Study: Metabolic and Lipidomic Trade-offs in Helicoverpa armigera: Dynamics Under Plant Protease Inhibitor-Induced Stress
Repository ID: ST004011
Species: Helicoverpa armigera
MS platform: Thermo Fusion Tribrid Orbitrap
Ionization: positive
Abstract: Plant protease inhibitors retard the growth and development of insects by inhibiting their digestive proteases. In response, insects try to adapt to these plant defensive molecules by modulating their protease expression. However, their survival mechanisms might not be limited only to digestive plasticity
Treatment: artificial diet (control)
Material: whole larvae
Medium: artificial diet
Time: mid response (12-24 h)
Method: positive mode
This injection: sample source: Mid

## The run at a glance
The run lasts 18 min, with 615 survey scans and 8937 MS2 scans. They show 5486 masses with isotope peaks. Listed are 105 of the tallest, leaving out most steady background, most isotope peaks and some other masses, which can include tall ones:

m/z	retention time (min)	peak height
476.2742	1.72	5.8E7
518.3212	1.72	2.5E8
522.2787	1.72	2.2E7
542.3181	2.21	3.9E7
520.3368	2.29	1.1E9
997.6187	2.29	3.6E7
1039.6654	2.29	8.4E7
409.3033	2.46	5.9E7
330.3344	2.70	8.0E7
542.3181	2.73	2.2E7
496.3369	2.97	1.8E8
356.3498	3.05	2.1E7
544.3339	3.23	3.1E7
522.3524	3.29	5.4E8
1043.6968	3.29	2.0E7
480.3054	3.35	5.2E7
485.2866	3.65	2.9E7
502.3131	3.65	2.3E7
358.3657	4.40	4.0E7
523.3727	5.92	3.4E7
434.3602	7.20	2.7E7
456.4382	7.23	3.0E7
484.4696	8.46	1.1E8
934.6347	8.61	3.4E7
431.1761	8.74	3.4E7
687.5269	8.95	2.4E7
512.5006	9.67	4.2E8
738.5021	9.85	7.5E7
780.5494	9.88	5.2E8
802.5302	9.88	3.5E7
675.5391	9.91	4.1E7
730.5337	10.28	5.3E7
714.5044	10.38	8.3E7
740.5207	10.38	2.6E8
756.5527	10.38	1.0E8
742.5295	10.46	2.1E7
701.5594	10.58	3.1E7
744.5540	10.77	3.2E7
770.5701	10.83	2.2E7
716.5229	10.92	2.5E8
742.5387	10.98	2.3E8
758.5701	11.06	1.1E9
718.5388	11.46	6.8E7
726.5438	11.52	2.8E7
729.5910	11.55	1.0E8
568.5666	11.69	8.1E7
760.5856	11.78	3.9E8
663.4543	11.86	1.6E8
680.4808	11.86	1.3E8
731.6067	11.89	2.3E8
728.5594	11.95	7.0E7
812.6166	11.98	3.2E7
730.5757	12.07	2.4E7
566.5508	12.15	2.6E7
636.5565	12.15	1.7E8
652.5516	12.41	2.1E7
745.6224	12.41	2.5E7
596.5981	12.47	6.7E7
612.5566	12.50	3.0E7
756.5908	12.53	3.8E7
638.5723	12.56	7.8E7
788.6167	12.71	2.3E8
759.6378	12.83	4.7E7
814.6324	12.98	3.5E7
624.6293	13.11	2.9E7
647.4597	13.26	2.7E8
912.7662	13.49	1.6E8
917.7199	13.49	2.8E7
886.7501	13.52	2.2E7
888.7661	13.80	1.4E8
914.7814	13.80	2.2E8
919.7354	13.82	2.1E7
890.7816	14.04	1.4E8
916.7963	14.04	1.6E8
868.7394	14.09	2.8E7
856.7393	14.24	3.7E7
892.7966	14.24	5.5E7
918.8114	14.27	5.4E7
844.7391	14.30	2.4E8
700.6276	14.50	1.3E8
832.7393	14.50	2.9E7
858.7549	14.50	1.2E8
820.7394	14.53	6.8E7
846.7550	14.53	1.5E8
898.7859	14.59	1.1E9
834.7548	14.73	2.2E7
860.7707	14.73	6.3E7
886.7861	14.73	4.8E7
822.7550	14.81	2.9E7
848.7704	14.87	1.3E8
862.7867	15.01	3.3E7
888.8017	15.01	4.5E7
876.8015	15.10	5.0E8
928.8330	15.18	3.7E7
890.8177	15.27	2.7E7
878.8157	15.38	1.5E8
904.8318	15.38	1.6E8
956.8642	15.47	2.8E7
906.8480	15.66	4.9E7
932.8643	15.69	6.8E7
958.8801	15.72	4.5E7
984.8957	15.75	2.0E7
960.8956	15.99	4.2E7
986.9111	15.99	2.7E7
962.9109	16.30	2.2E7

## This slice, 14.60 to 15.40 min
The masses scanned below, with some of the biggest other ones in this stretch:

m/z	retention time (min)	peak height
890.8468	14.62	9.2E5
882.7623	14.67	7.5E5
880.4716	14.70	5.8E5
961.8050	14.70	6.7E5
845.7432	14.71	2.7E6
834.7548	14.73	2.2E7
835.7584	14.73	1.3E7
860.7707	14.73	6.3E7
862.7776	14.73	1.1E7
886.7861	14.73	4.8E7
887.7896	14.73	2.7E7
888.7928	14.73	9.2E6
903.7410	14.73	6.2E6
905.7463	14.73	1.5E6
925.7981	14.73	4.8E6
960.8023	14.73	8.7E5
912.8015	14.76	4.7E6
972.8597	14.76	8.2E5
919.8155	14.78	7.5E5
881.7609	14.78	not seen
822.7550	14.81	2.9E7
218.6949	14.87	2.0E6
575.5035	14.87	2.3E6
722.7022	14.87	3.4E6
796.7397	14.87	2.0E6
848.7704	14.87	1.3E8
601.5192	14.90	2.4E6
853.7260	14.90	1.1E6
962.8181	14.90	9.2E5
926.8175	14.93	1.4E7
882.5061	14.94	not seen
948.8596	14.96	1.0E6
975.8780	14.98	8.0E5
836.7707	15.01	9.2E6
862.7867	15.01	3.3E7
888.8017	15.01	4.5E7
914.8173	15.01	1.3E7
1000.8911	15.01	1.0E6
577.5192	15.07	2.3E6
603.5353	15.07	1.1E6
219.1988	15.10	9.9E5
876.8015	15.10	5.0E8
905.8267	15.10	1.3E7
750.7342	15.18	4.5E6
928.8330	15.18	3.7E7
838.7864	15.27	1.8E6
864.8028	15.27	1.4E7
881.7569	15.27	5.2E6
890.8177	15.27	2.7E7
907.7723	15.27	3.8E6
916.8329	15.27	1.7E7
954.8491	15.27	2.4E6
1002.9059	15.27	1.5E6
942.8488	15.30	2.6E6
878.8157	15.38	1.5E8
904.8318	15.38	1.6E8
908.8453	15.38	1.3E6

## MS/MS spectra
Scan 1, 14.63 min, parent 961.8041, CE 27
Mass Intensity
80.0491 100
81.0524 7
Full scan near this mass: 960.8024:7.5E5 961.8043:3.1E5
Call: Tentative composition C62H106NO6+. What was isolated is the M+1 isotope of that ion. Confidence 0.76.

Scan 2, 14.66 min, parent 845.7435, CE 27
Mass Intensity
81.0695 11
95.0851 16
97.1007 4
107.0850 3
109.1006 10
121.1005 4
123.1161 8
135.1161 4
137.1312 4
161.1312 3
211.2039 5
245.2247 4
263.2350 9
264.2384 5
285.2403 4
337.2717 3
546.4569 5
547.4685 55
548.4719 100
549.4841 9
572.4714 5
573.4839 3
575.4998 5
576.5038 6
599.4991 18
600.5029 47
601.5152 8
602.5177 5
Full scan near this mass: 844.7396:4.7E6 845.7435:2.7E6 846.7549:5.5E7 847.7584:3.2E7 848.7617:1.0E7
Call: Ion formula C53H98NO6+; adduct and structure open. What was isolated is the M+1 isotope of that ion.

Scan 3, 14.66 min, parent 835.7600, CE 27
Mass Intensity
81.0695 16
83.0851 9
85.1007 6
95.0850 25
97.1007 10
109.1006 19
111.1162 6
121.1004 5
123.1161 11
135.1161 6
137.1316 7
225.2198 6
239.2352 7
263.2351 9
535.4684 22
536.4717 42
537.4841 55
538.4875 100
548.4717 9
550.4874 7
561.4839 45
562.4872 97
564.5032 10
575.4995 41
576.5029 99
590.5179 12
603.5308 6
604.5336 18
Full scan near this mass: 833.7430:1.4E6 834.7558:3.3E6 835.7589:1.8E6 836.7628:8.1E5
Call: Ion formula C52H100NO6+; adduct and structure open. What was isolated is the M+1 isotope of that ion.

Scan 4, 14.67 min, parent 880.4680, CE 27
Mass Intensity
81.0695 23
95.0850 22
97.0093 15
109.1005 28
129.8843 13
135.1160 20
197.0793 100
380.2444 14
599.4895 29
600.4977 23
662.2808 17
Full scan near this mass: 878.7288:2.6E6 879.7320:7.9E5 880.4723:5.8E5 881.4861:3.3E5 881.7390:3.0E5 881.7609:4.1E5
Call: By mass alone: 135.1160 C10H15+, 109.1005 C8H13+, 95.0850 C7H11+, 81.0695 C6H9+.

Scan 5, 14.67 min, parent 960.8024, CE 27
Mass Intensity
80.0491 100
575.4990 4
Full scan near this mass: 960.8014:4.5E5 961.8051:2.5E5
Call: Tentative composition C62H106NO6+. Confidence 0.73.
Peak assignments:
- 575.4990 C37H67O4+

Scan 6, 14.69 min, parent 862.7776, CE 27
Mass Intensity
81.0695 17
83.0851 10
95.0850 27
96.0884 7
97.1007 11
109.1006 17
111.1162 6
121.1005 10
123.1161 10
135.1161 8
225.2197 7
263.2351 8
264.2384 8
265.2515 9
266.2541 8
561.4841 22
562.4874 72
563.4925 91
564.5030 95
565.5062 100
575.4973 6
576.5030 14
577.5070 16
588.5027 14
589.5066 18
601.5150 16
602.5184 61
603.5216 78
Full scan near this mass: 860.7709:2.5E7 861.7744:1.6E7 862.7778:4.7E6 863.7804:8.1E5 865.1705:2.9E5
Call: Tentative composition C54H102NO6+. What was isolated is the M+2 isotope of that ion.

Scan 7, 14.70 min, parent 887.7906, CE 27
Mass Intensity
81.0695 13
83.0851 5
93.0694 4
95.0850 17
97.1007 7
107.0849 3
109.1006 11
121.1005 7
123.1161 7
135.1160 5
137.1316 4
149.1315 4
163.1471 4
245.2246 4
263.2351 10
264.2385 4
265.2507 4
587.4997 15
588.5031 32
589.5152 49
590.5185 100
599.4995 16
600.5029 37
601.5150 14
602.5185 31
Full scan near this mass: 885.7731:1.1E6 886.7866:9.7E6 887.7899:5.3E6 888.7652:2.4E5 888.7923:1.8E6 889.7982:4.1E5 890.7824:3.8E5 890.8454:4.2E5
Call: Ion formula C56H104NO6+; adduct and structure open. What was isolated is the M+1 isotope of that ion.

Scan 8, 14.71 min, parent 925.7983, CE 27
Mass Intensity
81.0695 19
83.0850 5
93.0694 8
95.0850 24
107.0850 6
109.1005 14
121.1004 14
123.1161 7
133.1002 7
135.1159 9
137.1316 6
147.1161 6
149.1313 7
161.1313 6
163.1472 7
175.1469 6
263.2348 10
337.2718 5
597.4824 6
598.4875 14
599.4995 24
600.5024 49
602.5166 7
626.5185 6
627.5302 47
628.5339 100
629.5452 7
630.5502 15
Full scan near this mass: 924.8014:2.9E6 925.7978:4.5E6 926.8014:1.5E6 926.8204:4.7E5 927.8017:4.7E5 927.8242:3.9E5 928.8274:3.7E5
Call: Ion formula C59H106NO6+; adduct and structure open. What was isolated is the M+1 isotope of that ion.

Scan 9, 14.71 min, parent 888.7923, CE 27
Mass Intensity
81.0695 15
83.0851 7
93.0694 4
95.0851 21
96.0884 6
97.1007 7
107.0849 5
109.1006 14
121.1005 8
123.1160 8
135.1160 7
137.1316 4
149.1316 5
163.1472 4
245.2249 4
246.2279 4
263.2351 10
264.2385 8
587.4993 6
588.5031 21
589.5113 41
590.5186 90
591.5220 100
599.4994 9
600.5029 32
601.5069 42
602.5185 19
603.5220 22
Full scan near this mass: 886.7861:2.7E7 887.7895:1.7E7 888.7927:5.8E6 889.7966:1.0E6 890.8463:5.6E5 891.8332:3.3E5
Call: Ion formula C56H104NO6+; adduct and structure open. Confidence 0.90. Likely class: Glycerolipids. What was isolated is the M+2 isotope of that ion.

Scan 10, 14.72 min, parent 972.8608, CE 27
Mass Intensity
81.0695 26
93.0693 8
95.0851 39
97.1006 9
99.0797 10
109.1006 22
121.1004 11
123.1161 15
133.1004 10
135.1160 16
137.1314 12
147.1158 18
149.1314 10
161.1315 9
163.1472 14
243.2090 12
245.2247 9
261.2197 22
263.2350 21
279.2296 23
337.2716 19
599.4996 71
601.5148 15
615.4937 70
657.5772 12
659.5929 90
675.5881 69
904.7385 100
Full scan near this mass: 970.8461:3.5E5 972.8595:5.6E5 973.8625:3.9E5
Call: Ion formula C61H114NO7+; adduct and structure open. Confidence 0.93. Likely class: Glycerolipids.
Peak assignments:
- 81.0695 C6H9+
- 93.0693 C7H9+
- 95.0851 C7H11+
- 97.1006 C7H13+
- 99.0797 C6H11O+
- 109.1006 C8H13+
- 121.1004 C9H13+
- 123.1161 C9H15+
- 133.1004 C10H13+
- 135.1160 C10H15+
- 137.1314 C10H17+
- 147.1158 C11H15+
- 149.1314 C11H17+
- 161.1315 C12H17+
- 163.1472 C12H19+
- 243.2090 C18H27+
- 245.2247 C18H29+
- 261.2197 C18H29O+
- 263.2350 C18H31O+
- 279.2296 C18H31O2+
- 337.2716 C21H37O3+
- 599.4996 C39H67O4+
- 601.5148 C39H69O4+
- 615.4937 C39H67O5+
- 657.5772 C43H77O4+
- 659.5929 C43H79O4+
- 675.5881 C43H79O5+

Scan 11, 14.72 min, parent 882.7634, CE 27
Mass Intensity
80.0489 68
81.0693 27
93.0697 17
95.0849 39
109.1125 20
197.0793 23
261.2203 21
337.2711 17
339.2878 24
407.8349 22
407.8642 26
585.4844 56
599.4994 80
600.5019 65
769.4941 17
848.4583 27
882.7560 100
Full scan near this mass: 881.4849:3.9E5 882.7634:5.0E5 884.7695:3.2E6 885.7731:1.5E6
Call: Tentative composition C57H101O6+.

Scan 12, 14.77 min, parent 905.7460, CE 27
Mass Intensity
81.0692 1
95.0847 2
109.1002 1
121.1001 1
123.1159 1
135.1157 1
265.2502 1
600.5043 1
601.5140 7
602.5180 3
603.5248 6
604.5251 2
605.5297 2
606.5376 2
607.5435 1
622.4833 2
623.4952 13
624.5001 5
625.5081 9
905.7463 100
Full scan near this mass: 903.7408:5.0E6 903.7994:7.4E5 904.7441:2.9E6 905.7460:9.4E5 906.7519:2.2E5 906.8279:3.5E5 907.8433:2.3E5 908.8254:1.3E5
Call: Tentative composition C57H100NaO6+.

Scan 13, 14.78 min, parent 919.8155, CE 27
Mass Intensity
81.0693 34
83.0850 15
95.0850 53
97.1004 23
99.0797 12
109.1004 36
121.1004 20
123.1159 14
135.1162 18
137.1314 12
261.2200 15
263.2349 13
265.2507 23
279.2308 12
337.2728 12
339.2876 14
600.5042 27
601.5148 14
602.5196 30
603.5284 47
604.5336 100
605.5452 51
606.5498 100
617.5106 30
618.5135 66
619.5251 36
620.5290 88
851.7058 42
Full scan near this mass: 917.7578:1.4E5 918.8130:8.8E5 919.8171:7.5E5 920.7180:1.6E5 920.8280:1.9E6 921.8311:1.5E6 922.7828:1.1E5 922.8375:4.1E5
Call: Ion formula C57H108NO7+; adduct and structure open. Confidence 0.96. Likely class: Glycerolipids. What was isolated is the M+1 isotope of that ion.

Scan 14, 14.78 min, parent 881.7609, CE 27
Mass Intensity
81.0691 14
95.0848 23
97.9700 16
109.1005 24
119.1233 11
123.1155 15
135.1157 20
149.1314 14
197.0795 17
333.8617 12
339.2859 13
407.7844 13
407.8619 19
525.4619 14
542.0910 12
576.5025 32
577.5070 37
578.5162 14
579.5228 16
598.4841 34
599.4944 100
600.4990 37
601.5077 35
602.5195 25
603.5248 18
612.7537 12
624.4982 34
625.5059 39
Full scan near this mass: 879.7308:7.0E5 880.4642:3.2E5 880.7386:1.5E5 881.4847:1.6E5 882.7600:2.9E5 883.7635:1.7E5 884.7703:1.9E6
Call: Tentative composition C57H101O6+.

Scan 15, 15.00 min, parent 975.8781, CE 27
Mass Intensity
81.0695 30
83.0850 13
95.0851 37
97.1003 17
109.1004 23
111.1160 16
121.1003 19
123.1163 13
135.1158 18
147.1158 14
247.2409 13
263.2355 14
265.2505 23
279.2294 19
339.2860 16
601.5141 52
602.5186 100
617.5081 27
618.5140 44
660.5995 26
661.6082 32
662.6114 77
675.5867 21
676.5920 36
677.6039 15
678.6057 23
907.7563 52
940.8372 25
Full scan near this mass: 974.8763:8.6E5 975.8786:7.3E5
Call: Neutral losses: H2O + NH3 to 940.8372. By mass alone: 147.1158 C11H15+, 135.1158 C10H15+, 123.1163 C9H15+, 121.1003 C9H13+, 111.1160 C8H15+, 109.1004 C8H13+, 97.1003 C7H13+, 95.0851 C7H11+, 83.0850 C6H11+, 81.0695 C6H9+.

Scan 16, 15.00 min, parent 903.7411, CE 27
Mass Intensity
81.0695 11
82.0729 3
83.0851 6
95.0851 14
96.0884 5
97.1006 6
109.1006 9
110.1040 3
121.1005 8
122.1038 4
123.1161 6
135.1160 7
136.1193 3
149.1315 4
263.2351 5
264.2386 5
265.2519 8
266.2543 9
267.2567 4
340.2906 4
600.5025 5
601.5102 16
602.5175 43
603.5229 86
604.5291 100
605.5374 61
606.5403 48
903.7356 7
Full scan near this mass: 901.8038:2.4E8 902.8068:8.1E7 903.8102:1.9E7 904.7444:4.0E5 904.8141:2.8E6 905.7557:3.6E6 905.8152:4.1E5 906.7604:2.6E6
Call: By mass alone: 135.1160 C10H15+, 123.1161 C9H15+, 121.1005 C9H13+, 109.1006 C8H13+, 97.1006 C7H13+, 95.0851 C7H11+, 83.0851 C6H11+, 81.0695 C6H9+. The spectrum may be mixed.

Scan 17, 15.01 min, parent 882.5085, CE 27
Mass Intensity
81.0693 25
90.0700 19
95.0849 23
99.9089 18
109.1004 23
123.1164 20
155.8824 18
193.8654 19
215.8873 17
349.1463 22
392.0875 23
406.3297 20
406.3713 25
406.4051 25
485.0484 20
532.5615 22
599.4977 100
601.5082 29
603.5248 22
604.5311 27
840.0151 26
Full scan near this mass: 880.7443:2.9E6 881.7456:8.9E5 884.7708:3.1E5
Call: By mass alone: 123.1164 C9H15+, 109.1004 C8H13+, 95.0849 C7H11+, 81.0693 C6H9+.

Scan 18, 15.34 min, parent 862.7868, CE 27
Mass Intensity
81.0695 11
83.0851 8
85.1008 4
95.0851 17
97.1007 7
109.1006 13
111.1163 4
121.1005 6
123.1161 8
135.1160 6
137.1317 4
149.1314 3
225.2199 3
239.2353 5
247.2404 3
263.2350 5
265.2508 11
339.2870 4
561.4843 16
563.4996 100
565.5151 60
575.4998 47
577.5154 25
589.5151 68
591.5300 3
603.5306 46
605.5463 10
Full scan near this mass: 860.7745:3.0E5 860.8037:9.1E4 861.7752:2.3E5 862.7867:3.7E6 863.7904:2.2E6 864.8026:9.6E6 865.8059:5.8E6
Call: triacylglycerol; TG 51:2; C54H100O6; [M+NH4]+.
Peak assignments:
- 81.0695 C6H9+
- 83.0851 C6H11+
- 85.1008 C6H13+
- 95.0851 C7H11+
- 97.1007 C7H13+
- 109.1006 C8H13+
- 111.1163 C8H15+
- 121.1005 C9H13+
- 123.1161 C9H15+
- 135.1160 C10H15+
- 137.1317 C10H17+
- 239.2353 C16H31O+
- 263.2350 C18H31O+
- 265.2508 C18H33O+
- 339.2870 C21H39O3+
- 561.4843 C36H65O4+
- 563.4996 C36H67O4+
- 565.5151 C36H69O4+
- 575.4998 C37H67O4+
- 577.5154 C37H69O4+
- 589.5151 C38H69O4+
- 603.5306 C39H71O4+
- 605.5463 C39H73O4+

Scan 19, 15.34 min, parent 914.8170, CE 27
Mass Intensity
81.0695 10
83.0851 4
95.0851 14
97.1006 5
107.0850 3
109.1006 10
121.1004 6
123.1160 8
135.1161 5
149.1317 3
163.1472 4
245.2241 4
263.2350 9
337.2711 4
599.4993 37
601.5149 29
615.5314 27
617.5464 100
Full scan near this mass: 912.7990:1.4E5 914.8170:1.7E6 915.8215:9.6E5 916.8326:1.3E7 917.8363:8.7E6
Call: [M+NH4]+ of TG 55:4, C58H104O6 (rule-based lipid annotation). Only the total of carbons and double bonds is known.
Peak assignments:
- 81.0695 C6H9+
- 83.0851 C6H11+
- 95.0851 C7H11+
- 97.1006 C7H13+
- 109.1006 C8H13+
- 121.1004 C9H13+
- 123.1160 C9H15+
- 135.1161 C10H15+
- 263.2350 C18H31O+
- 337.2711 C21H37O3+
- 599.4993 C39H67O4+
- 601.5149 C39H69O4+
- 615.5314 C40H71O4+
- 617.5464 C40H73O4+

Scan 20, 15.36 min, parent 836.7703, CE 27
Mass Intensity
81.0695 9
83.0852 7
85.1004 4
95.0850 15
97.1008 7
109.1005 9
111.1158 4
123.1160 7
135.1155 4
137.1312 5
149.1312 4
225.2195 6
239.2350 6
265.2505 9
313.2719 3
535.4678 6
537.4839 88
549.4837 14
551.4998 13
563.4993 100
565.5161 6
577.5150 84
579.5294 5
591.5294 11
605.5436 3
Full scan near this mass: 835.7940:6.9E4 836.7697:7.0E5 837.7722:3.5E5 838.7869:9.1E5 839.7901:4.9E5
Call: triacylglycerol; TG 49:1; C52H98O6; [M+NH4]+.
Peak assignments:
- 81.0695 C6H9+
- 83.0852 C6H11+
- 85.1004 C6H13+
- 95.0850 C7H11+
- 97.1008 C7H13+
- 109.1005 C8H13+
- 111.1158 C8H15+
- 123.1160 C9H15+
- 135.1155 C10H15+
- 137.1312 C10H17+
- 225.2195 C15H29O+
- 239.2350 C16H31O+
- 265.2505 C18H33O+
- 535.4678 C34H63O4+
- 537.4839 C34H65O4+
- 549.4837 C35H65O4+
- 551.4998 C35H67O4+
- 563.4993 C36H67O4+
- 565.5161 C36H69O4+
- 577.5150 C37H69O4+
- 579.5294 C37H71O4+
- 591.5294 C38H71O4+

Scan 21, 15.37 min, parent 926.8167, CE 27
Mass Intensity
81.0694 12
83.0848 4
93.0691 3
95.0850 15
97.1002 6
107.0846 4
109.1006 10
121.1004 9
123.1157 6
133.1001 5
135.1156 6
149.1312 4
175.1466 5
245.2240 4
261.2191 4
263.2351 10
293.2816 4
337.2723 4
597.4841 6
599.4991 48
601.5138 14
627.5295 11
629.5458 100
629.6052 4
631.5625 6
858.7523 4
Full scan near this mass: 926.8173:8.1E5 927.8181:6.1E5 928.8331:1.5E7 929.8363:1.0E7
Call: Likely formula C59H104O6 ([M+NH4]+, ion C59H108NO6+). Confidence 0.99. Likely class: Glycerolipids.
Peak assignments:
- 81.0694 C6H9+
- 83.0848 C6H11+
- 95.0850 C7H11+
- 97.1002 C7H13+
- 107.0846 C8H11+
- 109.1006 C8H13+
- 121.1004 C9H13+
- 123.1157 C9H15+
- 133.1001 C10H13+
- 135.1156 C10H15+
- 175.1466 C13H19+
- 245.2240 C18H29+
- 263.2351 C18H31O+
- 597.4841 C39H65O4+
- 599.4991 C39H67O4+
- 601.5138 C39H69O4+
- 627.5295 C41H71O4+
- 629.5458 C41H73O4+
- 631.5625 C41H75O4+
- 858.7523 C54H100NO6+ loss of C5H8

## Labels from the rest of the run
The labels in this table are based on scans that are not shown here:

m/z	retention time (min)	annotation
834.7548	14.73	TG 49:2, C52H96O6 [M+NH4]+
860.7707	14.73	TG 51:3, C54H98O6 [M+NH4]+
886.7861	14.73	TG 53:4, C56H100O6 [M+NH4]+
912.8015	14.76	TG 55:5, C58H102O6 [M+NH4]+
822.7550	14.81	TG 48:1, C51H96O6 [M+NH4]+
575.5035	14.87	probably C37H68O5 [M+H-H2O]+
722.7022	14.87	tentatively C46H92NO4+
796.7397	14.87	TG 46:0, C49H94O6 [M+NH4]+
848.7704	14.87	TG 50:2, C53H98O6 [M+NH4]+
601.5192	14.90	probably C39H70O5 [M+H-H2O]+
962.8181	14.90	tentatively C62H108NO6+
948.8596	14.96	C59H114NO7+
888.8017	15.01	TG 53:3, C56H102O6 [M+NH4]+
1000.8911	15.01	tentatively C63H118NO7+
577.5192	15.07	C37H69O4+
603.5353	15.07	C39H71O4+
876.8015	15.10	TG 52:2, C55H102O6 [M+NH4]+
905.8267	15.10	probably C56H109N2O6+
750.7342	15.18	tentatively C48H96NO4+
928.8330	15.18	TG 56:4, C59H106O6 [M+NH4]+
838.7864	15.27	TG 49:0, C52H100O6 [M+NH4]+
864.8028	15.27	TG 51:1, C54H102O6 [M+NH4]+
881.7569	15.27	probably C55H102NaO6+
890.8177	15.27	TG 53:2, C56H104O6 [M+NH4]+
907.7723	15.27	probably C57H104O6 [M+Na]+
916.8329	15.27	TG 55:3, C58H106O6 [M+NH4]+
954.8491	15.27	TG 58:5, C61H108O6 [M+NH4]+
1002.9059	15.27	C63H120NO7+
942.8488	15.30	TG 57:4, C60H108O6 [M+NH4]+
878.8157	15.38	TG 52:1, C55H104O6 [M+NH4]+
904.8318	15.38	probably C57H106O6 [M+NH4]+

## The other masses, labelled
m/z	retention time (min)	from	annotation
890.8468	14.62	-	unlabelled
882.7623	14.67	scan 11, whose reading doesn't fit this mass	unlabelled
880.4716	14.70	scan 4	unlabelled
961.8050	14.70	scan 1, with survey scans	probably an isotope peak of 960.8023
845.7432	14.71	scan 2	perhaps an isotope peak of C53H98NO6+
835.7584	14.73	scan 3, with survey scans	probably an isotope peak of 834.7548
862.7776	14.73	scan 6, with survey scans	probably an isotope peak of 860.7707
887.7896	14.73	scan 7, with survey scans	probably an isotope peak of 886.7861
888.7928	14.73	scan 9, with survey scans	probably an isotope peak of 886.7861
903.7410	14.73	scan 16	unlabelled
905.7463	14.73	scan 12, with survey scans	probably an isotope peak of 903.7410
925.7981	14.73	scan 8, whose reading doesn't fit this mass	unlabelled
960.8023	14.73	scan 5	tentatively C62H106NO6+
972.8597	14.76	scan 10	C61H114NO7+
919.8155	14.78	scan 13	perhaps an isotope peak of C57H108NO7+
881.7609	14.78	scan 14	tentatively C57H101O6+ (not in the survey scan, so doubtful)
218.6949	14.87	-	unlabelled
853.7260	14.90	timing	probably [M+Na]+ of the molecule that gives 848.7704 (TG 50:2)
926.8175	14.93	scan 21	probably C59H104O6 [M+NH4]+
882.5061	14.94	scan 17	unlabelled
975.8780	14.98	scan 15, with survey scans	probably an isotope peak of 974.8762
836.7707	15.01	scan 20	TG 49:1, C52H98O6 [M+NH4]+
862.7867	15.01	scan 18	TG 51:2, C54H100O6 [M+NH4]+
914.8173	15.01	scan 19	TG 55:4, C58H104O6 [M+NH4]+
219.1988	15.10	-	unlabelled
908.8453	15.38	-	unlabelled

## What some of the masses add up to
- At 14.87 min, 2 masses probably come from one molecule, TG 50:2 (C53H98O6): 848.7704 [M+NH4]+ and 853.7260 [M+Na]+.